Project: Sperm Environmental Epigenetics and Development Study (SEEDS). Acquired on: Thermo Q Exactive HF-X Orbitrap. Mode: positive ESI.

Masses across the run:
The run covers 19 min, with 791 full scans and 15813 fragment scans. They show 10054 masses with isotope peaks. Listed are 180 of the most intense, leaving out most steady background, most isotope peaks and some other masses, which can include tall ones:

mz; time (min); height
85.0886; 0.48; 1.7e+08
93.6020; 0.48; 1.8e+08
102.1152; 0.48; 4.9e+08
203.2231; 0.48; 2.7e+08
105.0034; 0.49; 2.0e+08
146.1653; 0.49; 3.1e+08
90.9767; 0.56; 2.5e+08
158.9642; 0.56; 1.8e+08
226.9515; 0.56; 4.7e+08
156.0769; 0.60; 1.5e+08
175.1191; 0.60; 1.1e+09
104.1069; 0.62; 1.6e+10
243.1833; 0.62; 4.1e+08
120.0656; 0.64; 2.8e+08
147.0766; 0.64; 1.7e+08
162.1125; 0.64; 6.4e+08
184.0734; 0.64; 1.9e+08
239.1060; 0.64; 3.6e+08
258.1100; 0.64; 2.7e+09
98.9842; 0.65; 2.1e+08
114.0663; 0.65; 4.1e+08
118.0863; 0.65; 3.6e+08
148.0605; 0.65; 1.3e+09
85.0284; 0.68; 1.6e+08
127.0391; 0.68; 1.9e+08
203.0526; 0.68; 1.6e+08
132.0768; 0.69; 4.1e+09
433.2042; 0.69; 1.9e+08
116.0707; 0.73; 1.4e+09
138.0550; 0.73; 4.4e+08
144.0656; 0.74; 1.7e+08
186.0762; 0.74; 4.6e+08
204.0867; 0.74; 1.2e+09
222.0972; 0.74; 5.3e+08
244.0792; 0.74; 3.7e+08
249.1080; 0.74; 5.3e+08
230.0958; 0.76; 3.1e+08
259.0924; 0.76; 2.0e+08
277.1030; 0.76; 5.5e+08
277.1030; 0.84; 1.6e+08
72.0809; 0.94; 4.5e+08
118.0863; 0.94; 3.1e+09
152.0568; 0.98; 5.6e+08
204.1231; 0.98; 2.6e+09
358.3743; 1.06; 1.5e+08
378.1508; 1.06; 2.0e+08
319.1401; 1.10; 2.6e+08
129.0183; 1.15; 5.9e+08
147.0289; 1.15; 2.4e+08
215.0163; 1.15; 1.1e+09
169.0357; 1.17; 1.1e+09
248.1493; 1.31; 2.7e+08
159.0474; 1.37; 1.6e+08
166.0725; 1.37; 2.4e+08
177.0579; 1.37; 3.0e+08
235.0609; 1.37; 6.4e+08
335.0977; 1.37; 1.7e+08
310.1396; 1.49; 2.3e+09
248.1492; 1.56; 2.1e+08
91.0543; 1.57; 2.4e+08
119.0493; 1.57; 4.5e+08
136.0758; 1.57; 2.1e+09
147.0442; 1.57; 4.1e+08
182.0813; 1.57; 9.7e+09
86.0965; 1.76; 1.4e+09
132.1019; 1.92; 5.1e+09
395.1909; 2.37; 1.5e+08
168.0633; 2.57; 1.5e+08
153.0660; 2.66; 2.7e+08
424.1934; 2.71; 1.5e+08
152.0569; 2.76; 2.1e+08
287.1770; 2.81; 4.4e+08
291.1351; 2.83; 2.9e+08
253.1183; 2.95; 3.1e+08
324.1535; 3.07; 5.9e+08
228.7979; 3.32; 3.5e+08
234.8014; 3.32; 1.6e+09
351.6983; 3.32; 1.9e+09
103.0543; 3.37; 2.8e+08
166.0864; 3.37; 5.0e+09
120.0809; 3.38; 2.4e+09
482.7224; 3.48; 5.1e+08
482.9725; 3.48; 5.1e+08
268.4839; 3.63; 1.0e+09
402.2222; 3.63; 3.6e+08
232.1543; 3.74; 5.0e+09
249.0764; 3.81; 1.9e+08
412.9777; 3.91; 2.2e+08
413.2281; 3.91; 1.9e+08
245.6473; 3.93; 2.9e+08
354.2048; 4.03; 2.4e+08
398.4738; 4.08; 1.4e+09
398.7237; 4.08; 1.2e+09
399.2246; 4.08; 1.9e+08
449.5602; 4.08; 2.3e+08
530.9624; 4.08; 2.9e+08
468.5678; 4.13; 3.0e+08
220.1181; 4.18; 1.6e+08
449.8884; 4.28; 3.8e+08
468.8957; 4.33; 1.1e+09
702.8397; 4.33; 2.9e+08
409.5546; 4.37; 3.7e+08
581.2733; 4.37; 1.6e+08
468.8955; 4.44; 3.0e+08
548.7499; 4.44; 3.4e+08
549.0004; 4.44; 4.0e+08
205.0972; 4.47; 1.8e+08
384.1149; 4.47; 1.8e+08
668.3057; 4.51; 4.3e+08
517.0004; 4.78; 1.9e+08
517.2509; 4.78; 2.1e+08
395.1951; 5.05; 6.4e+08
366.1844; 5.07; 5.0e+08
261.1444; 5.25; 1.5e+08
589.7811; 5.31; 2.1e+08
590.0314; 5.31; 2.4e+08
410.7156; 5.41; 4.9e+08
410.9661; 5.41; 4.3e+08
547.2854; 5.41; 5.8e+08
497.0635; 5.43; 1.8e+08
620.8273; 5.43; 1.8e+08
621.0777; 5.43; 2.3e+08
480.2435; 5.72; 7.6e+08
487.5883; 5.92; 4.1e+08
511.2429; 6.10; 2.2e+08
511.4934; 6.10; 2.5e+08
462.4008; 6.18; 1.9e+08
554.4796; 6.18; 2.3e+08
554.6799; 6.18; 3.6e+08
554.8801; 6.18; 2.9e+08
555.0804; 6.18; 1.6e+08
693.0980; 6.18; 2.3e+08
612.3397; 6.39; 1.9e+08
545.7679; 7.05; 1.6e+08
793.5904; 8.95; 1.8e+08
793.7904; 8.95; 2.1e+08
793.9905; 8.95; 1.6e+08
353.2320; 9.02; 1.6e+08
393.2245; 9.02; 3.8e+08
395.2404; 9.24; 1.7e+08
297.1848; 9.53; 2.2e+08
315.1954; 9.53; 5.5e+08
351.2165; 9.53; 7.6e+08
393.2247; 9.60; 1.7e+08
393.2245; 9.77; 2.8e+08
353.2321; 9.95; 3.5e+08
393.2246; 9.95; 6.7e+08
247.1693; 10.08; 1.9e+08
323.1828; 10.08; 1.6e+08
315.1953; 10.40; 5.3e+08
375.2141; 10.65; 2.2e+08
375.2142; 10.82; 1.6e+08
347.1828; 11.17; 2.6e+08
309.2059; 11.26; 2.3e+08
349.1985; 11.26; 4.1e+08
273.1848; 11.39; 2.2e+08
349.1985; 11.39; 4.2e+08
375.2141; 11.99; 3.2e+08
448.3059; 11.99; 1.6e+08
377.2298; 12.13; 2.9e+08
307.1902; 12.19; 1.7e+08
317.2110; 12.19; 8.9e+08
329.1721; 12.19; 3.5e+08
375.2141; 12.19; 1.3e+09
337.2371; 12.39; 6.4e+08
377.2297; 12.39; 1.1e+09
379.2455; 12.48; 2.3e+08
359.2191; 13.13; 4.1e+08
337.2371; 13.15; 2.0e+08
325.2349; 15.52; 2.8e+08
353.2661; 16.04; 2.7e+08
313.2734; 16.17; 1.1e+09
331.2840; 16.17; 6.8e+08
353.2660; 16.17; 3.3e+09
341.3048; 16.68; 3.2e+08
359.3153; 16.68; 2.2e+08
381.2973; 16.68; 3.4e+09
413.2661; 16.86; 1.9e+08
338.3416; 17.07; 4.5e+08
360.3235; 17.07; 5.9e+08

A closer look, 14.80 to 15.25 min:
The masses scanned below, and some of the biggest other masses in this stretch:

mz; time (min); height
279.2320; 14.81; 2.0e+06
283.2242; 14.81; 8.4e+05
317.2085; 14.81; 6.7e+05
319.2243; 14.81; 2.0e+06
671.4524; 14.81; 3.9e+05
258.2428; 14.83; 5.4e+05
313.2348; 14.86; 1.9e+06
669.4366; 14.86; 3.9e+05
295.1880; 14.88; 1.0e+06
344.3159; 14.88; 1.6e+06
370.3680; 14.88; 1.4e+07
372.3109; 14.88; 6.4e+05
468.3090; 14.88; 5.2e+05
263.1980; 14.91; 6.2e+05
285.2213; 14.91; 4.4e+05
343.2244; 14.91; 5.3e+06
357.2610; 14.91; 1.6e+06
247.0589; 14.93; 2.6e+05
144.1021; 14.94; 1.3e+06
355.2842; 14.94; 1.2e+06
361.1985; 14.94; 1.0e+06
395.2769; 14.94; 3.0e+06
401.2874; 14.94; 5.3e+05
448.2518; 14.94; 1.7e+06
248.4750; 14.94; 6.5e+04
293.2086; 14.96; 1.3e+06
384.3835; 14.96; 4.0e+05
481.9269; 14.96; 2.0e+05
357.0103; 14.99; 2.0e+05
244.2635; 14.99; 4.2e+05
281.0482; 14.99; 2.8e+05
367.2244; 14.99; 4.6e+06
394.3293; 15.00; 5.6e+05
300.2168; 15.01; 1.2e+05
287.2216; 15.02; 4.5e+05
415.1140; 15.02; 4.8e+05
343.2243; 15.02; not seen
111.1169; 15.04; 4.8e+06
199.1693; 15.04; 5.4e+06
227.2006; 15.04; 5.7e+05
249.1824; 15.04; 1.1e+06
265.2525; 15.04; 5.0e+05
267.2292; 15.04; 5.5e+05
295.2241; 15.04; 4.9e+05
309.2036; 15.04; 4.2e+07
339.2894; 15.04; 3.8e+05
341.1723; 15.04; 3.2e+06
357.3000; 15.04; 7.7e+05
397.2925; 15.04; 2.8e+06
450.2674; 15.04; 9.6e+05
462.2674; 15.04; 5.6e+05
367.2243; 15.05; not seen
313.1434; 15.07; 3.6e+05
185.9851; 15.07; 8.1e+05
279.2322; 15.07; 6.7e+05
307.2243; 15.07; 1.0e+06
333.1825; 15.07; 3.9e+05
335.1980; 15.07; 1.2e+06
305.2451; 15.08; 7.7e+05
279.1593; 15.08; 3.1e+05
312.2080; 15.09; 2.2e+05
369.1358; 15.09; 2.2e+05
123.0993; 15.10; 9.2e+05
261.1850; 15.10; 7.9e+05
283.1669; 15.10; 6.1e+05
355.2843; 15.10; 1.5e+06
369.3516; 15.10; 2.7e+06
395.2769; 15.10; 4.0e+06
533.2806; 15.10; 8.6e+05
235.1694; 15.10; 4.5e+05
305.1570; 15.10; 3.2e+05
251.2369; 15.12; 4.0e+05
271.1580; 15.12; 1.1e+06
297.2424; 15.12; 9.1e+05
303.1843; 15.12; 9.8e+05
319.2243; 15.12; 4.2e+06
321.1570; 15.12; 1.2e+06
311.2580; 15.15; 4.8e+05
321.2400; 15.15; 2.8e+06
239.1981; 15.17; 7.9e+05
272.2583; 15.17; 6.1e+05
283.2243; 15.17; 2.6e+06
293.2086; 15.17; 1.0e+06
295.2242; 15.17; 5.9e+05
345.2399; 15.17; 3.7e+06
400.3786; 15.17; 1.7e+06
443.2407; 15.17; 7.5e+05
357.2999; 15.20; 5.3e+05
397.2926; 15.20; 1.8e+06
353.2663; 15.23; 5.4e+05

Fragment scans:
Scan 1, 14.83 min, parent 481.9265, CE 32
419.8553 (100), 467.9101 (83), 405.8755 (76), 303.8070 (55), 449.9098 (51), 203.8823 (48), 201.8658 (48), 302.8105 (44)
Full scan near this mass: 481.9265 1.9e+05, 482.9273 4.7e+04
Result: Reads as inorganic or metal-containing ion.

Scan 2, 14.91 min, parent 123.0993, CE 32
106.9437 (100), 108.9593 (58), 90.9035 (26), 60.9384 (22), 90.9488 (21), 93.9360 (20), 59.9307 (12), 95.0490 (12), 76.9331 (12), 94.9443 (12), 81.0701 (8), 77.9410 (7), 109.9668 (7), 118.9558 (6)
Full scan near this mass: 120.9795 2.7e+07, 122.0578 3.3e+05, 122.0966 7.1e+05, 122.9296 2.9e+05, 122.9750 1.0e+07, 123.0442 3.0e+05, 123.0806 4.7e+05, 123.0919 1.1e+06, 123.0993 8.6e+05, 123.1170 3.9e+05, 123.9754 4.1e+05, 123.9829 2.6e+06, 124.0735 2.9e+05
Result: No confident match or formula. The spectrum may be mixed.

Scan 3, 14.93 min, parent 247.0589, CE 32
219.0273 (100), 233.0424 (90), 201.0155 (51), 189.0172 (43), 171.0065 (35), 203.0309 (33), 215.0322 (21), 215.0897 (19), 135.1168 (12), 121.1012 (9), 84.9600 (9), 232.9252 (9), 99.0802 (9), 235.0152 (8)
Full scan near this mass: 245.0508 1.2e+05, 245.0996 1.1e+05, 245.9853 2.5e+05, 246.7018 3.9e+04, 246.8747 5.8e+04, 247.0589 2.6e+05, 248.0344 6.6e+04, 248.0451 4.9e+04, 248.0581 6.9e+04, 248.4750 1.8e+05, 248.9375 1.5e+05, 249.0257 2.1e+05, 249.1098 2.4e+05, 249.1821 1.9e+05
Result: Precursor loses C2H4 to 219.0273, CH4O to 215.0322.

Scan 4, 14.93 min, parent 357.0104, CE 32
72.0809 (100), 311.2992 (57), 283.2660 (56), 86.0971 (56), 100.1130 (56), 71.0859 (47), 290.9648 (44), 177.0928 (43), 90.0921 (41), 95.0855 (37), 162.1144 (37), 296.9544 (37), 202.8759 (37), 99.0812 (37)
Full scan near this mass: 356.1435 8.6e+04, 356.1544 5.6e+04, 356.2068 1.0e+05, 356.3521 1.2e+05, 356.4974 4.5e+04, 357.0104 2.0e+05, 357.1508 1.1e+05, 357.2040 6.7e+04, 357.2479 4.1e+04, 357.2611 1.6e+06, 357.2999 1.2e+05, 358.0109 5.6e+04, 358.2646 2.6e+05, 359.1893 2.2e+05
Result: Reads as inorganic or metal-containing ion. A better scan would help confirm this. The spectrum may be mixed.

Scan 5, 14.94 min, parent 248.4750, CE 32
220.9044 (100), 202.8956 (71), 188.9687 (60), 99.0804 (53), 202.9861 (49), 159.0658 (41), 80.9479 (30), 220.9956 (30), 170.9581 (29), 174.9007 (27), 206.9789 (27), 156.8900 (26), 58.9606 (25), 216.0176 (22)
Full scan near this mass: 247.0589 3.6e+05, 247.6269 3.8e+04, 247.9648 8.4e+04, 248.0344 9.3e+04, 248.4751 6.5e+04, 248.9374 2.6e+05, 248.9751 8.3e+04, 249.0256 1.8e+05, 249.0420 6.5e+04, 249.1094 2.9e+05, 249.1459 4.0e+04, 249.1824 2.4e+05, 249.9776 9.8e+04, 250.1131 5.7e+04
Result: Unknown. The spectrum may be mixed.

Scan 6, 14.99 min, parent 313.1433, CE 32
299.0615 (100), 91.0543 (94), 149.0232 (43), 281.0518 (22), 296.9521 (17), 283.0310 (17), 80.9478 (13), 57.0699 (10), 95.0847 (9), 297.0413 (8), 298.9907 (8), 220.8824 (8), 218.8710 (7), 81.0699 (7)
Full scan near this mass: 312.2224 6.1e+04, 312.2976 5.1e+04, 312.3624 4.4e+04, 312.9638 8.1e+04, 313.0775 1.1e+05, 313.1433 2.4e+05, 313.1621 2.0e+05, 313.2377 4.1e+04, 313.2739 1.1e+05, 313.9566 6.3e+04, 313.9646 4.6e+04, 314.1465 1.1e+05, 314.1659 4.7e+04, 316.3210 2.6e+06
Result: Low-mass fragments fit 91.0543 C7H7+, 81.0699 C6H9+, 57.0699 C4H9+. The spectrum may be mixed.

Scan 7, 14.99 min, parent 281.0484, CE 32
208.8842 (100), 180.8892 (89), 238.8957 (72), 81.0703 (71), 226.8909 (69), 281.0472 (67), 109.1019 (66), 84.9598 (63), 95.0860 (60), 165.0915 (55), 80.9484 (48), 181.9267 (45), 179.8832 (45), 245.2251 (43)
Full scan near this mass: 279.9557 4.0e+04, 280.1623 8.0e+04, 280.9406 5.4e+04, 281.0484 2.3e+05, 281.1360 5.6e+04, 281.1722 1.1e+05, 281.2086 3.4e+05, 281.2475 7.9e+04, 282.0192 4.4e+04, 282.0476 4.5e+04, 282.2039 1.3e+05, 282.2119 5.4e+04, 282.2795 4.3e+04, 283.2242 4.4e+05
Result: Reads as inorganic or metal-containing ion. A better scan would help confirm this. The spectrum may be mixed.

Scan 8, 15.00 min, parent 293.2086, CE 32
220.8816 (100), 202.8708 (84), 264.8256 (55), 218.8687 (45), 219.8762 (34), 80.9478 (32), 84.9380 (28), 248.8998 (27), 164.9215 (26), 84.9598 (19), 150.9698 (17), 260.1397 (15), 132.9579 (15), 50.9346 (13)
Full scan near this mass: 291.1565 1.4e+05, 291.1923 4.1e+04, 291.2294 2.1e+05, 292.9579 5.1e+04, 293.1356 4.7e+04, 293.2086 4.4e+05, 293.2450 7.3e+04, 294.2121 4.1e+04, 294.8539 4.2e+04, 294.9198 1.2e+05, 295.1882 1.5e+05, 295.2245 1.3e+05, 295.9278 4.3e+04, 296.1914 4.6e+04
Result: Reads as inorganic or metal-containing ion.

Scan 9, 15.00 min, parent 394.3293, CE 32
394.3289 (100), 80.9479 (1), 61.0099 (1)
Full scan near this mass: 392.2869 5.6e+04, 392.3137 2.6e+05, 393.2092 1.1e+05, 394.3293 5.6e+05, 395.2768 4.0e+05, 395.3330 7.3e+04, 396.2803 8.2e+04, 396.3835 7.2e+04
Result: The ion is C22H45NNaO3+. Another ion of the same compound would help confirm this.

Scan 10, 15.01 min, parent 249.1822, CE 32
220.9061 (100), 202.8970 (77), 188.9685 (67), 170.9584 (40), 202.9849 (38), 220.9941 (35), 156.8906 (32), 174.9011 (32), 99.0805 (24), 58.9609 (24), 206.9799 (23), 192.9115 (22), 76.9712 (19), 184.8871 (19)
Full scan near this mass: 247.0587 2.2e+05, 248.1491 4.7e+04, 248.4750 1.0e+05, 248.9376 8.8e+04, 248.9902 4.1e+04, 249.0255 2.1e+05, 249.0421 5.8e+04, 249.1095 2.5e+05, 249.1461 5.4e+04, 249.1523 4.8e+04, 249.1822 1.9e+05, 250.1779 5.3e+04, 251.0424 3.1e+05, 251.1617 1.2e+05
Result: Reads as inorganic or metal-containing ion. The spectrum may be mixed.

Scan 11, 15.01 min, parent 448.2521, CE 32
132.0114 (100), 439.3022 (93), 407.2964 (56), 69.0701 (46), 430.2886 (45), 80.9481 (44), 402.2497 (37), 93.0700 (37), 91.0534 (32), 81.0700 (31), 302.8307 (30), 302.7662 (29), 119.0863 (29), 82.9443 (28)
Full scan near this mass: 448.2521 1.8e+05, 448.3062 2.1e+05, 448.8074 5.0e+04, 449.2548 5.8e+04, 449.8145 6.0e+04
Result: Low-mass fragments fit 93.0700 C7H9+, 81.0700 C6H9+, 69.0701 C5H9+. The spectrum may be mixed.

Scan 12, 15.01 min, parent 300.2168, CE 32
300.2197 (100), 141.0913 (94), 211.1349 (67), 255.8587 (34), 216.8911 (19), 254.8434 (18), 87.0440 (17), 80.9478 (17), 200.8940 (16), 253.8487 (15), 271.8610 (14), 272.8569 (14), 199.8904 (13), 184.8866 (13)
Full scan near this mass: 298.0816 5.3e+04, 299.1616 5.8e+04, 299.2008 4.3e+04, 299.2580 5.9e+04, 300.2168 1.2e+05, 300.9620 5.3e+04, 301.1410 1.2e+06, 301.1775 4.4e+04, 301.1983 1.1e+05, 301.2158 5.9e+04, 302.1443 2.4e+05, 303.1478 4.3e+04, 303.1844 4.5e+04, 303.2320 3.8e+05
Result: Low-mass fragments fit 141.0913 C8H13O2+, 87.0440 C4H7O2+.

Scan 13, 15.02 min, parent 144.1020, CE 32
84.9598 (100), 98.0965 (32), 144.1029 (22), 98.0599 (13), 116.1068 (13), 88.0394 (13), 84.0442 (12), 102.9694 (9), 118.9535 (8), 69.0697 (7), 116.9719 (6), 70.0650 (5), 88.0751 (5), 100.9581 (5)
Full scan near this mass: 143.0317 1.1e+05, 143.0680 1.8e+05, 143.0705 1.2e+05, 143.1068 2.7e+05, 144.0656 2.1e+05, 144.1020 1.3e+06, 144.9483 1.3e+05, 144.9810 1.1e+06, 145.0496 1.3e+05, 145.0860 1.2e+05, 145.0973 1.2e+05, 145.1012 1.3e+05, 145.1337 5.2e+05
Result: The ion is C7H14NO2+.

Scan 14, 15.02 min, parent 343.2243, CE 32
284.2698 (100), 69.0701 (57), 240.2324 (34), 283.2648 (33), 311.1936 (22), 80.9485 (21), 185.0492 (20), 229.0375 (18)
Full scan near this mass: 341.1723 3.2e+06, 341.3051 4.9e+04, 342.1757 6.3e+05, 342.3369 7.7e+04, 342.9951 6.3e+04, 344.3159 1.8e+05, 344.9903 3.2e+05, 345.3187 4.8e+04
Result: Ion formula probably C20H32NaO3+. A better scan would help confirm this.

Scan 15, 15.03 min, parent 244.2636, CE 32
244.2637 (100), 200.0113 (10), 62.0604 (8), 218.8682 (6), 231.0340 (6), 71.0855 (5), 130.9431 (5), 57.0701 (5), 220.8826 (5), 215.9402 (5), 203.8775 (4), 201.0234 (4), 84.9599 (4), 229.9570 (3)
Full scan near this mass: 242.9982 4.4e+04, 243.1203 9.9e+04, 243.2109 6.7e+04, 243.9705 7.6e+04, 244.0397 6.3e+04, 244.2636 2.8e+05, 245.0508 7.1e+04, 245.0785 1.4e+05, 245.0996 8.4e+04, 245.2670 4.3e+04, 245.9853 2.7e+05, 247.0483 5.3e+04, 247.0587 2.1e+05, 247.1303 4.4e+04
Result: Likely formula C15H33NO ([M+H]+, ion C15H34NO+).

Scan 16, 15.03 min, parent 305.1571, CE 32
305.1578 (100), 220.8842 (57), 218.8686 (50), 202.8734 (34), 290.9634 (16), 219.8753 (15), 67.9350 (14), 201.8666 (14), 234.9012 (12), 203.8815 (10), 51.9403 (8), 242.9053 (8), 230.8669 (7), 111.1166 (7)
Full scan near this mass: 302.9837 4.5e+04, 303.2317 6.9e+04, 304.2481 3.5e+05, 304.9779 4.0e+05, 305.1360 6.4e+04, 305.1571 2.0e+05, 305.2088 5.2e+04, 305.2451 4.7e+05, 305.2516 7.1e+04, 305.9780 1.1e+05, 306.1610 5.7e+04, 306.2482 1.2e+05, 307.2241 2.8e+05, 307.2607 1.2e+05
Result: Ion formula probably C18H25O2S+. A better scan would help confirm this. Much of the strong signal is not assigned to this ion. The spectrum may be mixed.

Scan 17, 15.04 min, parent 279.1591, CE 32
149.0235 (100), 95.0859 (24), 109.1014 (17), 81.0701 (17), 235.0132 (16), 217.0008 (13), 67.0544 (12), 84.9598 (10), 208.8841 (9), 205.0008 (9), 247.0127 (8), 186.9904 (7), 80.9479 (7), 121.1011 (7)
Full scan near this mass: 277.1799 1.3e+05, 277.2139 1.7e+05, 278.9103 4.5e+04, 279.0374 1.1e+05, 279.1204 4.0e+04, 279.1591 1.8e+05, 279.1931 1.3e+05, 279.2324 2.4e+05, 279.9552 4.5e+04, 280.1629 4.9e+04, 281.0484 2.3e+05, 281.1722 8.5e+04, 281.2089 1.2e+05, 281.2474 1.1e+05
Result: The ion is C16H23O4+. Class: Benzene and substituted derivatives.
Assigned peaks: 67.0544 = C5H7+ | 81.0701 = C6H9+ | 95.0859 = C7H11+ | 109.1014 = C8H13+ | 121.1011 = C9H13+ | 149.0235 = C8H5O3+
Chance of each structure for C16H22O4 [M+H]+: Dibutyl phthalate, CCCCOC(=O)c1ccccc1C(=O)OCCCC (0.09) | Diisobutyl phthalate, CC(C)COC(=O)c1ccccc1C(=O)OCC(C)C (0.05) | Octyl hydrogen phthalate, CCCCCCCCOC(=O)c1ccccc1C(=O)O (0.04) | Butyl isobutyl phthalate, CCCCOC(=O)c1ccccc1C(=O)OCC(C)C (0.03) | something else (0.79)

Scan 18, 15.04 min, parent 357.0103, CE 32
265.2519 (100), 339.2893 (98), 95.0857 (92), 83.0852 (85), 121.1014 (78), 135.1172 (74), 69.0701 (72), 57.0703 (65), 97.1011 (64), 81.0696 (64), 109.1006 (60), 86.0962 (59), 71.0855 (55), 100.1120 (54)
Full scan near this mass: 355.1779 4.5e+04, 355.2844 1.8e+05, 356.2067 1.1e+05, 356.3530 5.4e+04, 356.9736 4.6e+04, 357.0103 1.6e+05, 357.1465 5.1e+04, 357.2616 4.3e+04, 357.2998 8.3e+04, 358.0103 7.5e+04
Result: Reads as inorganic or metal-containing ion. A better scan would help confirm this. The spectrum may be mixed.

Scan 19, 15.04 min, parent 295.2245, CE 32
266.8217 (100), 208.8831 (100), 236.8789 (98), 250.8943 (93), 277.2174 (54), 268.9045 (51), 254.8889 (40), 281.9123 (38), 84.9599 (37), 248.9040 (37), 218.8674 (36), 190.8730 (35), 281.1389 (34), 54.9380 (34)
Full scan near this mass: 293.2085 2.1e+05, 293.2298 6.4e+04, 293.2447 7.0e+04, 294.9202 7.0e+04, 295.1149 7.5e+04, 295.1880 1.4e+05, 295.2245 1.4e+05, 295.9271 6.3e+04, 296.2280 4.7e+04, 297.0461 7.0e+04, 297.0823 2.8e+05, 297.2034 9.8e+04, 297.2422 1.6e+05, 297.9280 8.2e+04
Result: Unknown. The spectrum may be mixed.

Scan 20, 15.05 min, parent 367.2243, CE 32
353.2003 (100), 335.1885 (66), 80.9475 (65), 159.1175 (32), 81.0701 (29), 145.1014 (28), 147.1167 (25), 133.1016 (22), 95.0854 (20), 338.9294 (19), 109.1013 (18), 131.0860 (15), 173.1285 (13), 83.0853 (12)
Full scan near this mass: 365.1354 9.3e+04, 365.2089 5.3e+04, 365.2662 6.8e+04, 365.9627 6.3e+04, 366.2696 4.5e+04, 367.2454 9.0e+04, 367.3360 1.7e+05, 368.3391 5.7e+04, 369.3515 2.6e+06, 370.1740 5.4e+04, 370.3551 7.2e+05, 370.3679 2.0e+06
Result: Low-mass fragments fit 173.1285 C8H17N2O2+, 159.1175 C12H15+, 147.1167 C11H15+, 145.1014 C11H13+, 133.1016 C10H13+, 131.0860 C10H11+, 109.1013 C8H13+, 95.0854 C7H11+, 83.0853 C6H11+, 81.0701 C6H9+.

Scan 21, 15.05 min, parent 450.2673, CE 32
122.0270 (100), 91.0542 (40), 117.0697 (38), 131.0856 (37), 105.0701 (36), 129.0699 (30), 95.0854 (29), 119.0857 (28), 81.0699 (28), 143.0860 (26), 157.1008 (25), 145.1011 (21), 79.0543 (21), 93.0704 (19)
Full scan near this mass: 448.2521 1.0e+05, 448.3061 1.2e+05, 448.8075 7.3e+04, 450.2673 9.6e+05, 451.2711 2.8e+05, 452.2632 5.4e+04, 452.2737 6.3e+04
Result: Tentative formulas, best first: C25H40NO4S+, score 0.87. Assuming C25H40NO4S+: fragment formulas: 157.1008 C12H13+, 145.1011 C11H13+, 143.0860 C11H11+, 131.0856 C10H11+, 129.0699 C10H9+, 122.0270 C3H8NO2S+, 119.0857 C9H11+, 117.0697 C9H9+, 105.0701 C8H9+, 95.0854 C7H11+, 93.0704 C7H9+, 91.0542 C7H7+, 81.0699 C6H9+, 79.0543 C6H7+.

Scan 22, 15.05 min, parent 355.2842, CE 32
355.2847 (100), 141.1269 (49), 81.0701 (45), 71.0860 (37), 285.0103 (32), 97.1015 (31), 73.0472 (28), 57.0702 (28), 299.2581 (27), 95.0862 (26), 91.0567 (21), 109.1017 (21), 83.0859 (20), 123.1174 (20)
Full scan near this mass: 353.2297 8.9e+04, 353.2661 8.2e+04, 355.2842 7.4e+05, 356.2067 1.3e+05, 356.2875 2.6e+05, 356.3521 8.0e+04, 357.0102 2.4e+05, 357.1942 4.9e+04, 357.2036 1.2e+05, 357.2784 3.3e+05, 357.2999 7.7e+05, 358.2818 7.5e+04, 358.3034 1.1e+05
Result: Low-mass fragments fit 123.1174 C9H15+, 109.1017 C8H13+, 97.1015 C7H13+, 83.0859 C6H11+, 81.0701 C6H9+, 71.0860 C5H11+, 57.0702 C4H9+.

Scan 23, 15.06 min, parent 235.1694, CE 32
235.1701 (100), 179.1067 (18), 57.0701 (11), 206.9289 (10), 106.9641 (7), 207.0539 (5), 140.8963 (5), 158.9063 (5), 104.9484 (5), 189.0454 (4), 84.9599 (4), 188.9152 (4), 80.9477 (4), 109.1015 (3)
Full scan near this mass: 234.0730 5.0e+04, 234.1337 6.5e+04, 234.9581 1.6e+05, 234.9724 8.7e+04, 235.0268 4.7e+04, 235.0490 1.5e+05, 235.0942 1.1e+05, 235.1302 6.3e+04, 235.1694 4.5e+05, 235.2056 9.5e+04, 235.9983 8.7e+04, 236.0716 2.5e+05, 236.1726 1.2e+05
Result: The ion is C15H23O2+. The spectrum may be mixed.

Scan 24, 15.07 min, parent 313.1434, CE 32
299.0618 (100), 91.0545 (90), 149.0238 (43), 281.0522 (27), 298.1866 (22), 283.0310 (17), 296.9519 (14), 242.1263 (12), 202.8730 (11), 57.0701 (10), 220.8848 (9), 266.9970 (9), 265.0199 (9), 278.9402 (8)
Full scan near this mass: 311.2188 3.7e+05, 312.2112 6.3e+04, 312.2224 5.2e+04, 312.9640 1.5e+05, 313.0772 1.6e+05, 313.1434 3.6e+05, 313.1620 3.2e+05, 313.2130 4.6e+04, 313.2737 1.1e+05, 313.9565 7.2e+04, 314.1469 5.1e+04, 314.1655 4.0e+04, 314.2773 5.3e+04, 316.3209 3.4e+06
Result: Low-mass fragments fit 91.0545 C7H7+, 57.0701 C4H9+. The spectrum may be mixed.

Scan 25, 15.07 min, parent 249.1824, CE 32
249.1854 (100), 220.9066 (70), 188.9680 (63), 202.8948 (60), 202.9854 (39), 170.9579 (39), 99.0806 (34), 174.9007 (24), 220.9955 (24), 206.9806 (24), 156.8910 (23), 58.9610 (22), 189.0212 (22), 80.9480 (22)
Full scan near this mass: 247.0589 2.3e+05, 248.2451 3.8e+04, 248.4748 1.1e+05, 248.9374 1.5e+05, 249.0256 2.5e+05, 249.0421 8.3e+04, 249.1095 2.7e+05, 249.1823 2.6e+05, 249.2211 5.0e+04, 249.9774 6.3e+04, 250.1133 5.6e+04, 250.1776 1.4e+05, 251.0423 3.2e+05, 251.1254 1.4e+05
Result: Reads as inorganic or metal-containing ion. The spectrum may be mixed.

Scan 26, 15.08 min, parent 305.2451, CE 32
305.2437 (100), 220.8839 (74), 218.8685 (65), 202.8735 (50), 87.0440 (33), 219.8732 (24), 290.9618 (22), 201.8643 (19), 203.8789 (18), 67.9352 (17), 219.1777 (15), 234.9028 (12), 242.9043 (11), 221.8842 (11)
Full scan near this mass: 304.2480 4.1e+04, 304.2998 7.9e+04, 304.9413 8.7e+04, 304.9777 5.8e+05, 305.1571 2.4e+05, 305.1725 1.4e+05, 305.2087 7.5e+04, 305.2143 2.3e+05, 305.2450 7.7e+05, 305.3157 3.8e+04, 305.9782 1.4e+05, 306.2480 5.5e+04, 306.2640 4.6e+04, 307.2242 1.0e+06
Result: The ion is C18H34NaO2+. Another ion of the same compound would help confirm this. Much of the strong signal is not assigned to this ion. The spectrum may be mixed.

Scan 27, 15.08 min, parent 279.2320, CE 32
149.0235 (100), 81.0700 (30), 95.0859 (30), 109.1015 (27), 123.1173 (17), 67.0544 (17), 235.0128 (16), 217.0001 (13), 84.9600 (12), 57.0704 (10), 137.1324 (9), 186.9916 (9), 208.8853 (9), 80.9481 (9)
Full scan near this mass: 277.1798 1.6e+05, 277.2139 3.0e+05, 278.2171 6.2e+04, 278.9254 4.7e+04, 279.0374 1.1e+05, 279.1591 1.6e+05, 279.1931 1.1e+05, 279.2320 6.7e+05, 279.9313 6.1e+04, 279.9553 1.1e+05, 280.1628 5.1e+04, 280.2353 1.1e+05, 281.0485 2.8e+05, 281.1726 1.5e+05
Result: Low-mass fragments fit 137.1324 C10H17+, 123.1173 C9H15+, 109.1015 C8H13+, 95.0859 C7H11+, 81.0700 C6H9+, 67.0544 C5H7+, 57.0704 C4H9+.

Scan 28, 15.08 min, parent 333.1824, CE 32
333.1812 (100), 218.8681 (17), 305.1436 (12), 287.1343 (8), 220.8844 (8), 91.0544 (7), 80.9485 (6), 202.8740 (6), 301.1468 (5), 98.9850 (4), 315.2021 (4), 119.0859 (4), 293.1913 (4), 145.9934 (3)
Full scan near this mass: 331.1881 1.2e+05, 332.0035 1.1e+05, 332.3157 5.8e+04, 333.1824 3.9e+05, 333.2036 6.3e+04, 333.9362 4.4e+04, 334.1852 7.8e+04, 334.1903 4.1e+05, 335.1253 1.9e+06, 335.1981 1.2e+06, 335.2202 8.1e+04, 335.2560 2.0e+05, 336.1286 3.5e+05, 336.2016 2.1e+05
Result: The ion is C18H30KO3+. Another ion of the same compound would help confirm this.

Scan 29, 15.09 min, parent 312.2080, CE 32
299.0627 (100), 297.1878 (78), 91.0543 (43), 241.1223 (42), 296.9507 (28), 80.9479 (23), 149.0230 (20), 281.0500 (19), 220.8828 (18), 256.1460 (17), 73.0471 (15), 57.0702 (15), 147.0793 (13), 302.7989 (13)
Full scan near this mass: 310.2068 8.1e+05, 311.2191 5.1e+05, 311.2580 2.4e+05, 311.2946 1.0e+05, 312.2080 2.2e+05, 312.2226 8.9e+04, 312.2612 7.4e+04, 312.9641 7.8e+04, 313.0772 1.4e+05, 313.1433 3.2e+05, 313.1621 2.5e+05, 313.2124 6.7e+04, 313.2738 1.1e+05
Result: Precursor loses C4H8 to 256.1460. Low-mass fragments fit 91.0543 C7H7+, 57.0702 C4H9+.

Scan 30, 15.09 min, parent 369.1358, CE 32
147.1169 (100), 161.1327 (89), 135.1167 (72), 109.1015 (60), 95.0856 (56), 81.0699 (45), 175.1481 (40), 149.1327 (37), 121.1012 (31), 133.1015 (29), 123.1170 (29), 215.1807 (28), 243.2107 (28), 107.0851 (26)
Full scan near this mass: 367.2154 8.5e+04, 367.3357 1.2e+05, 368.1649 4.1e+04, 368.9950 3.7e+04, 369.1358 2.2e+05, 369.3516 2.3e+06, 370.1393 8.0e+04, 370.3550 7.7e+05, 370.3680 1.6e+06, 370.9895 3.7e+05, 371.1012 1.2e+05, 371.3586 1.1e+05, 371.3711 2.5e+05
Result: Low-mass fragments fit 161.1327 C12H17+, 149.1327 C11H17+, 147.1169 C11H15+, 135.1167 C10H15+, 133.1015 C10H13+, 123.1170 C9H15+, 121.1012 C9H13+, 109.1015 C8H13+, 107.0851 C8H11+, 95.0856 C7H11+, 81.0699 C6H9+. Tentative formulas, best first: C21H22ClN2O2+, score 0.34; C18H25O6S+, score 0.23; C20H22N2O3P+, score 0.11. The spectrum may be mixed.

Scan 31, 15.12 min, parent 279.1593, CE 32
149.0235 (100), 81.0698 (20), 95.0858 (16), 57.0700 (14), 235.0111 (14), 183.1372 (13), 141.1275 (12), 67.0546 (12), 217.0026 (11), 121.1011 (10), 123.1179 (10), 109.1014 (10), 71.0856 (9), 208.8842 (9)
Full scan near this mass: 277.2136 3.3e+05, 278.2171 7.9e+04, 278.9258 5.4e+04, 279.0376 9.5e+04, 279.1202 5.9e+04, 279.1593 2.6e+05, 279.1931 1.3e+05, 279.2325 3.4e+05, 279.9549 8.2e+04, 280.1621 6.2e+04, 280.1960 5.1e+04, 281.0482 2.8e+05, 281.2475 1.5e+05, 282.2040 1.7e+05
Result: The ion is C16H23O4+. Class: Benzene and substituted derivatives.
Assigned peaks: 57.0700 = C4H9+ | 67.0546 = C5H7+ | 71.0856 = C5H11+ | 81.0698 = C6H9+ | 95.0858 = C7H11+ | 109.1014 = C8H13+ | 121.1011 = C9H13+ | 123.1179 = C9H15+ | 141.1275 = C9H17O+ | 149.0235 = C8H5O3+ | 183.1372 = C11H19O2+
Chance of each structure for C16H22O4 [M+H]+: Dibutyl phthalate, CCCCOC(=O)c1ccccc1C(=O)OCCCC (0.07) | Diisobutyl phthalate, CC(C)COC(=O)c1ccccc1C(=O)OCC(C)C (0.06) | MEHP, CCCCC(CC)COC(=O)c1ccccc1C(=O)O (0.04) | something else (0.83)

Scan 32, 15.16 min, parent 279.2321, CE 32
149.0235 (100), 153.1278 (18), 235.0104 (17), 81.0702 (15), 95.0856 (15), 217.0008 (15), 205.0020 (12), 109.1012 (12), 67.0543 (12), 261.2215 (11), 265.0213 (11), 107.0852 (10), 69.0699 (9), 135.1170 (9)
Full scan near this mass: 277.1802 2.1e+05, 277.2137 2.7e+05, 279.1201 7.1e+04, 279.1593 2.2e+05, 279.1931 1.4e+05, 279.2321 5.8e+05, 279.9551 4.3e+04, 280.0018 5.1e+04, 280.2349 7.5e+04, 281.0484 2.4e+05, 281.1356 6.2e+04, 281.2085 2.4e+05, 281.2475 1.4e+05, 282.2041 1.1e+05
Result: The ion is C18H31O2+. Much of the strong signal is not assigned to this ion.

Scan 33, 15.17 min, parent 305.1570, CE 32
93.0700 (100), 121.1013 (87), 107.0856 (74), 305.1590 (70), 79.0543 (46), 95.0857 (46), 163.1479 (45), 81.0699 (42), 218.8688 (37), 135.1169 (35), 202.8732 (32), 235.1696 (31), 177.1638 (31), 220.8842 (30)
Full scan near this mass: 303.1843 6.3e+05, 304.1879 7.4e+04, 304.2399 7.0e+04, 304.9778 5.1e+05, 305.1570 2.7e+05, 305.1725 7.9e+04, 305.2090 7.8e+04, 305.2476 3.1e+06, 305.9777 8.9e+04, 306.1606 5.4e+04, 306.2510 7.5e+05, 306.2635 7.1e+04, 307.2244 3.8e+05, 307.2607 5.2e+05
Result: Ion formula probably C18H25O2S+. The spectrum may be mixed.
Assigned peaks: 79.0543 = C6H7+ | 81.0699 = C6H9+ | 93.0700 = C7H9+ | 95.0857 = C7H11+ | 107.0856 = C8H11+ | 121.1013 = C9H13+ | 135.1169 = C10H15+ | 163.1479 = C12H19+ | 177.1638 = C13H21+ | 235.1696 = C15H23O2+ | 305.1590 = C18H25O2S+ (precursor)

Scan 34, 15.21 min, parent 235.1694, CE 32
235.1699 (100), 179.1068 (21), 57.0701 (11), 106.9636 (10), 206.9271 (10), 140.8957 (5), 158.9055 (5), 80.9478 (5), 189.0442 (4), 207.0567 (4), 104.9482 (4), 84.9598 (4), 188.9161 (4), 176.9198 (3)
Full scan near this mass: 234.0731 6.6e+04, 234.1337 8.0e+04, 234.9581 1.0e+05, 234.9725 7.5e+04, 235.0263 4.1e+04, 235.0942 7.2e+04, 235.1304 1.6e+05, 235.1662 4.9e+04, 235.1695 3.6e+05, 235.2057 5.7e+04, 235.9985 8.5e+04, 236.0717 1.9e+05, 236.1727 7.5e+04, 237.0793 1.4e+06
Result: The ion is C15H23O2+. The spectrum may be mixed.

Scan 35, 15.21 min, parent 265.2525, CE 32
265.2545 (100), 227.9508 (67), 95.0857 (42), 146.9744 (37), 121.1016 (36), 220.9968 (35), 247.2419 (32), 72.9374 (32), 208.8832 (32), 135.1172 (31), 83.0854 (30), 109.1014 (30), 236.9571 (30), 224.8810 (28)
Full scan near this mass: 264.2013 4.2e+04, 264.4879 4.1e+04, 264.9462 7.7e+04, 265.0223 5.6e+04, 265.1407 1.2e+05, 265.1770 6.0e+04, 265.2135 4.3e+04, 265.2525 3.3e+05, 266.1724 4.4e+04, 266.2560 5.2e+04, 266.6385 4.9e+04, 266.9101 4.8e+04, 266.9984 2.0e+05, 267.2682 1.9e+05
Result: Precursor loses H2O to 247.2419. Low-mass fragments fit 135.1172 C10H15+, 121.1016 C9H13+, 109.1014 C8H13+, 95.0857 C7H11+, 83.0854 C6H11+. The spectrum may be mixed.

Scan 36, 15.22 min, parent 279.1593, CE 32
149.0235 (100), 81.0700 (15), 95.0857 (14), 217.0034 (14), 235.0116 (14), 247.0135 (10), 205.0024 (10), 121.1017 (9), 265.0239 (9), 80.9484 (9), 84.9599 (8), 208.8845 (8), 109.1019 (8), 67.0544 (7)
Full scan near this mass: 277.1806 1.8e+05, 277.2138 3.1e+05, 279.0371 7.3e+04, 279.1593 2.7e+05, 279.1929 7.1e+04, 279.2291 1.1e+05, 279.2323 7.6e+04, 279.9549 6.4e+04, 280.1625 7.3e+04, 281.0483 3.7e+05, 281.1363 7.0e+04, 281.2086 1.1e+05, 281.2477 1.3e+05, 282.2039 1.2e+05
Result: The ion is C16H23O4+. Class: Benzene and substituted derivatives.
Assigned peaks: 67.0544 = C5H7+ | 81.0700 = C6H9+ | 95.0857 = C7H11+ | 109.1019 = C8H13+ | 121.1017 = C9H13+ | 149.0235 = C8H5O3+
Chance of each structure for C16H22O4 [M+H]+: Dibutyl phthalate, CCCCOC(=O)c1ccccc1C(=O)OCCCC (0.10) | Diisobutyl phthalate, CC(C)COC(=O)c1ccccc1C(=O)OCC(C)C (0.06) | Octyl hydrogen phthalate, CCCCCCCCOC(=O)c1ccccc1C(=O)O (0.06) | something else (0.78)

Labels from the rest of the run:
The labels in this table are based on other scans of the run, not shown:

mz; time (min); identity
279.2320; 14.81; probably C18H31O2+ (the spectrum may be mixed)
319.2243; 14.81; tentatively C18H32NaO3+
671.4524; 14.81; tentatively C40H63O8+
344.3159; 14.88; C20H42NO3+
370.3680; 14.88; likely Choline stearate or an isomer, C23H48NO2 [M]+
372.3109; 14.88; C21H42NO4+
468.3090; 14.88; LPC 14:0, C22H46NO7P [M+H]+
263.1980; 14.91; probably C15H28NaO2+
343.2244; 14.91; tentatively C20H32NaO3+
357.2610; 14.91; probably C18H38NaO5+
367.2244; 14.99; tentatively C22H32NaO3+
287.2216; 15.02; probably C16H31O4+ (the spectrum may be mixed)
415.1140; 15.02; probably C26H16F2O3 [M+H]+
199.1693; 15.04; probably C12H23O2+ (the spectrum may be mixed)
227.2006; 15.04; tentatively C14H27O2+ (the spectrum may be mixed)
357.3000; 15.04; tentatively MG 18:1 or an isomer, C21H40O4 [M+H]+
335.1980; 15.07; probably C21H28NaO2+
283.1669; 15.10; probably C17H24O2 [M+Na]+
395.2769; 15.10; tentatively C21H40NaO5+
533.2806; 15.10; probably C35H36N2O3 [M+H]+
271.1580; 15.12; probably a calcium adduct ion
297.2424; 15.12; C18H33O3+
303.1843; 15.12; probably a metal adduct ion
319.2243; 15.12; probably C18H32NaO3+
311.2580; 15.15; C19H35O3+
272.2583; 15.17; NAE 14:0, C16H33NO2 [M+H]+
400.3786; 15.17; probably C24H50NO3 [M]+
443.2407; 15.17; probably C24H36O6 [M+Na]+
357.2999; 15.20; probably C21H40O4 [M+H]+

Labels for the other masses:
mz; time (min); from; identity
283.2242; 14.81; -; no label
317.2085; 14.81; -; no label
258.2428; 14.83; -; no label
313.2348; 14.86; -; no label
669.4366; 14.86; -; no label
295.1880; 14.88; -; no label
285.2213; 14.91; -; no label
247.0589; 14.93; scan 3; no label
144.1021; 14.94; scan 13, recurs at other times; probably C7H14NO2+ (perhaps background, or a peak's tail)
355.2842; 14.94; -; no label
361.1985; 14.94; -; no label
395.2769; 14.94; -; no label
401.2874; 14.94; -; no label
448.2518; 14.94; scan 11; no label
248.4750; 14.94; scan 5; no label
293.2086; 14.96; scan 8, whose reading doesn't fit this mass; no label
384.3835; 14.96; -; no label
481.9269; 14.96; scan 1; probably an inorganic or metal-containing ion
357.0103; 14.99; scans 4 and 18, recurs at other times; probably an inorganic or metal-containing ion (perhaps background, or a peak's tail)
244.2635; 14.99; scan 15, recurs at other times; probably C15H33NO [M+H]+ (perhaps background, or a peak's tail)
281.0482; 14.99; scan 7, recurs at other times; probably an inorganic or metal-containing ion (perhaps background, or a peak's tail)
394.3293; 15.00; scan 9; probably C22H45NNaO3+
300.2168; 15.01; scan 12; no label
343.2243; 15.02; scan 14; tentatively C20H32NaO3+ (not in the survey scan, so doubtful)
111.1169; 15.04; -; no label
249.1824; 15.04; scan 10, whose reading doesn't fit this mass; no label
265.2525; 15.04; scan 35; no label
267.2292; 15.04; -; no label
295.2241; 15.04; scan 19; no label
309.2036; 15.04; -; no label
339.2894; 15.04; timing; probably [M+H-H2O]+ of the molecule that gives 357.3000 (tentatively MG 18:1 or an isomer)
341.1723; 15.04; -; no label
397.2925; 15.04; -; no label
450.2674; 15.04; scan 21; no label
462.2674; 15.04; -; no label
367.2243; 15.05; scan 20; no label
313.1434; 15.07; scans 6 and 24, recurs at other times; no label (perhaps background, or a peak's tail)
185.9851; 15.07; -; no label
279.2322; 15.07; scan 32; probably C18H31O2+ (the spectrum may be mixed)
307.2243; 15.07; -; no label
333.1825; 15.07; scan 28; probably C18H30KO3+
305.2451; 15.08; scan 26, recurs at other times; probably C18H34NaO2+ (the spectrum may be mixed) (perhaps background, or a peak's tail)
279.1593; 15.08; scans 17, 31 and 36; C16H23O4+
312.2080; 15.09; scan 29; no label
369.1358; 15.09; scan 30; no label
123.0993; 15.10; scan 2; no label
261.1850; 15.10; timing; probably [M+H]+ of the molecule that gives 283.1669 (C17H24O2)
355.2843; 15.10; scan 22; no label
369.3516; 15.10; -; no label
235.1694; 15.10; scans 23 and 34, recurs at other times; probably C15H23O2+ (the spectrum may be mixed) (perhaps background, or a peak's tail)
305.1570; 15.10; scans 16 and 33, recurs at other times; tentatively C18H25O2S+ (the spectrum may be mixed) (perhaps background, or a peak's tail)
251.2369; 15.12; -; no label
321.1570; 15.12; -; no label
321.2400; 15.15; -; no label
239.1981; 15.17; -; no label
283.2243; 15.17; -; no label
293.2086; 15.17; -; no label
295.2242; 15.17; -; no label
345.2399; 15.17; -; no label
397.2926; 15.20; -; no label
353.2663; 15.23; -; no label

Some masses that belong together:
- At 15.04 min, 2 masses probably come from one molecule, tentatively MG 18:1 or an isomer (C21H40O4): 357.3000 [M+H]+ and 339.2894 [M+H-H2O]+.
- At 15.10 min, 2 masses probably come from one molecule, C17H24O2: 283.1669 [M+Na]+ and 261.1850 [M+H]+.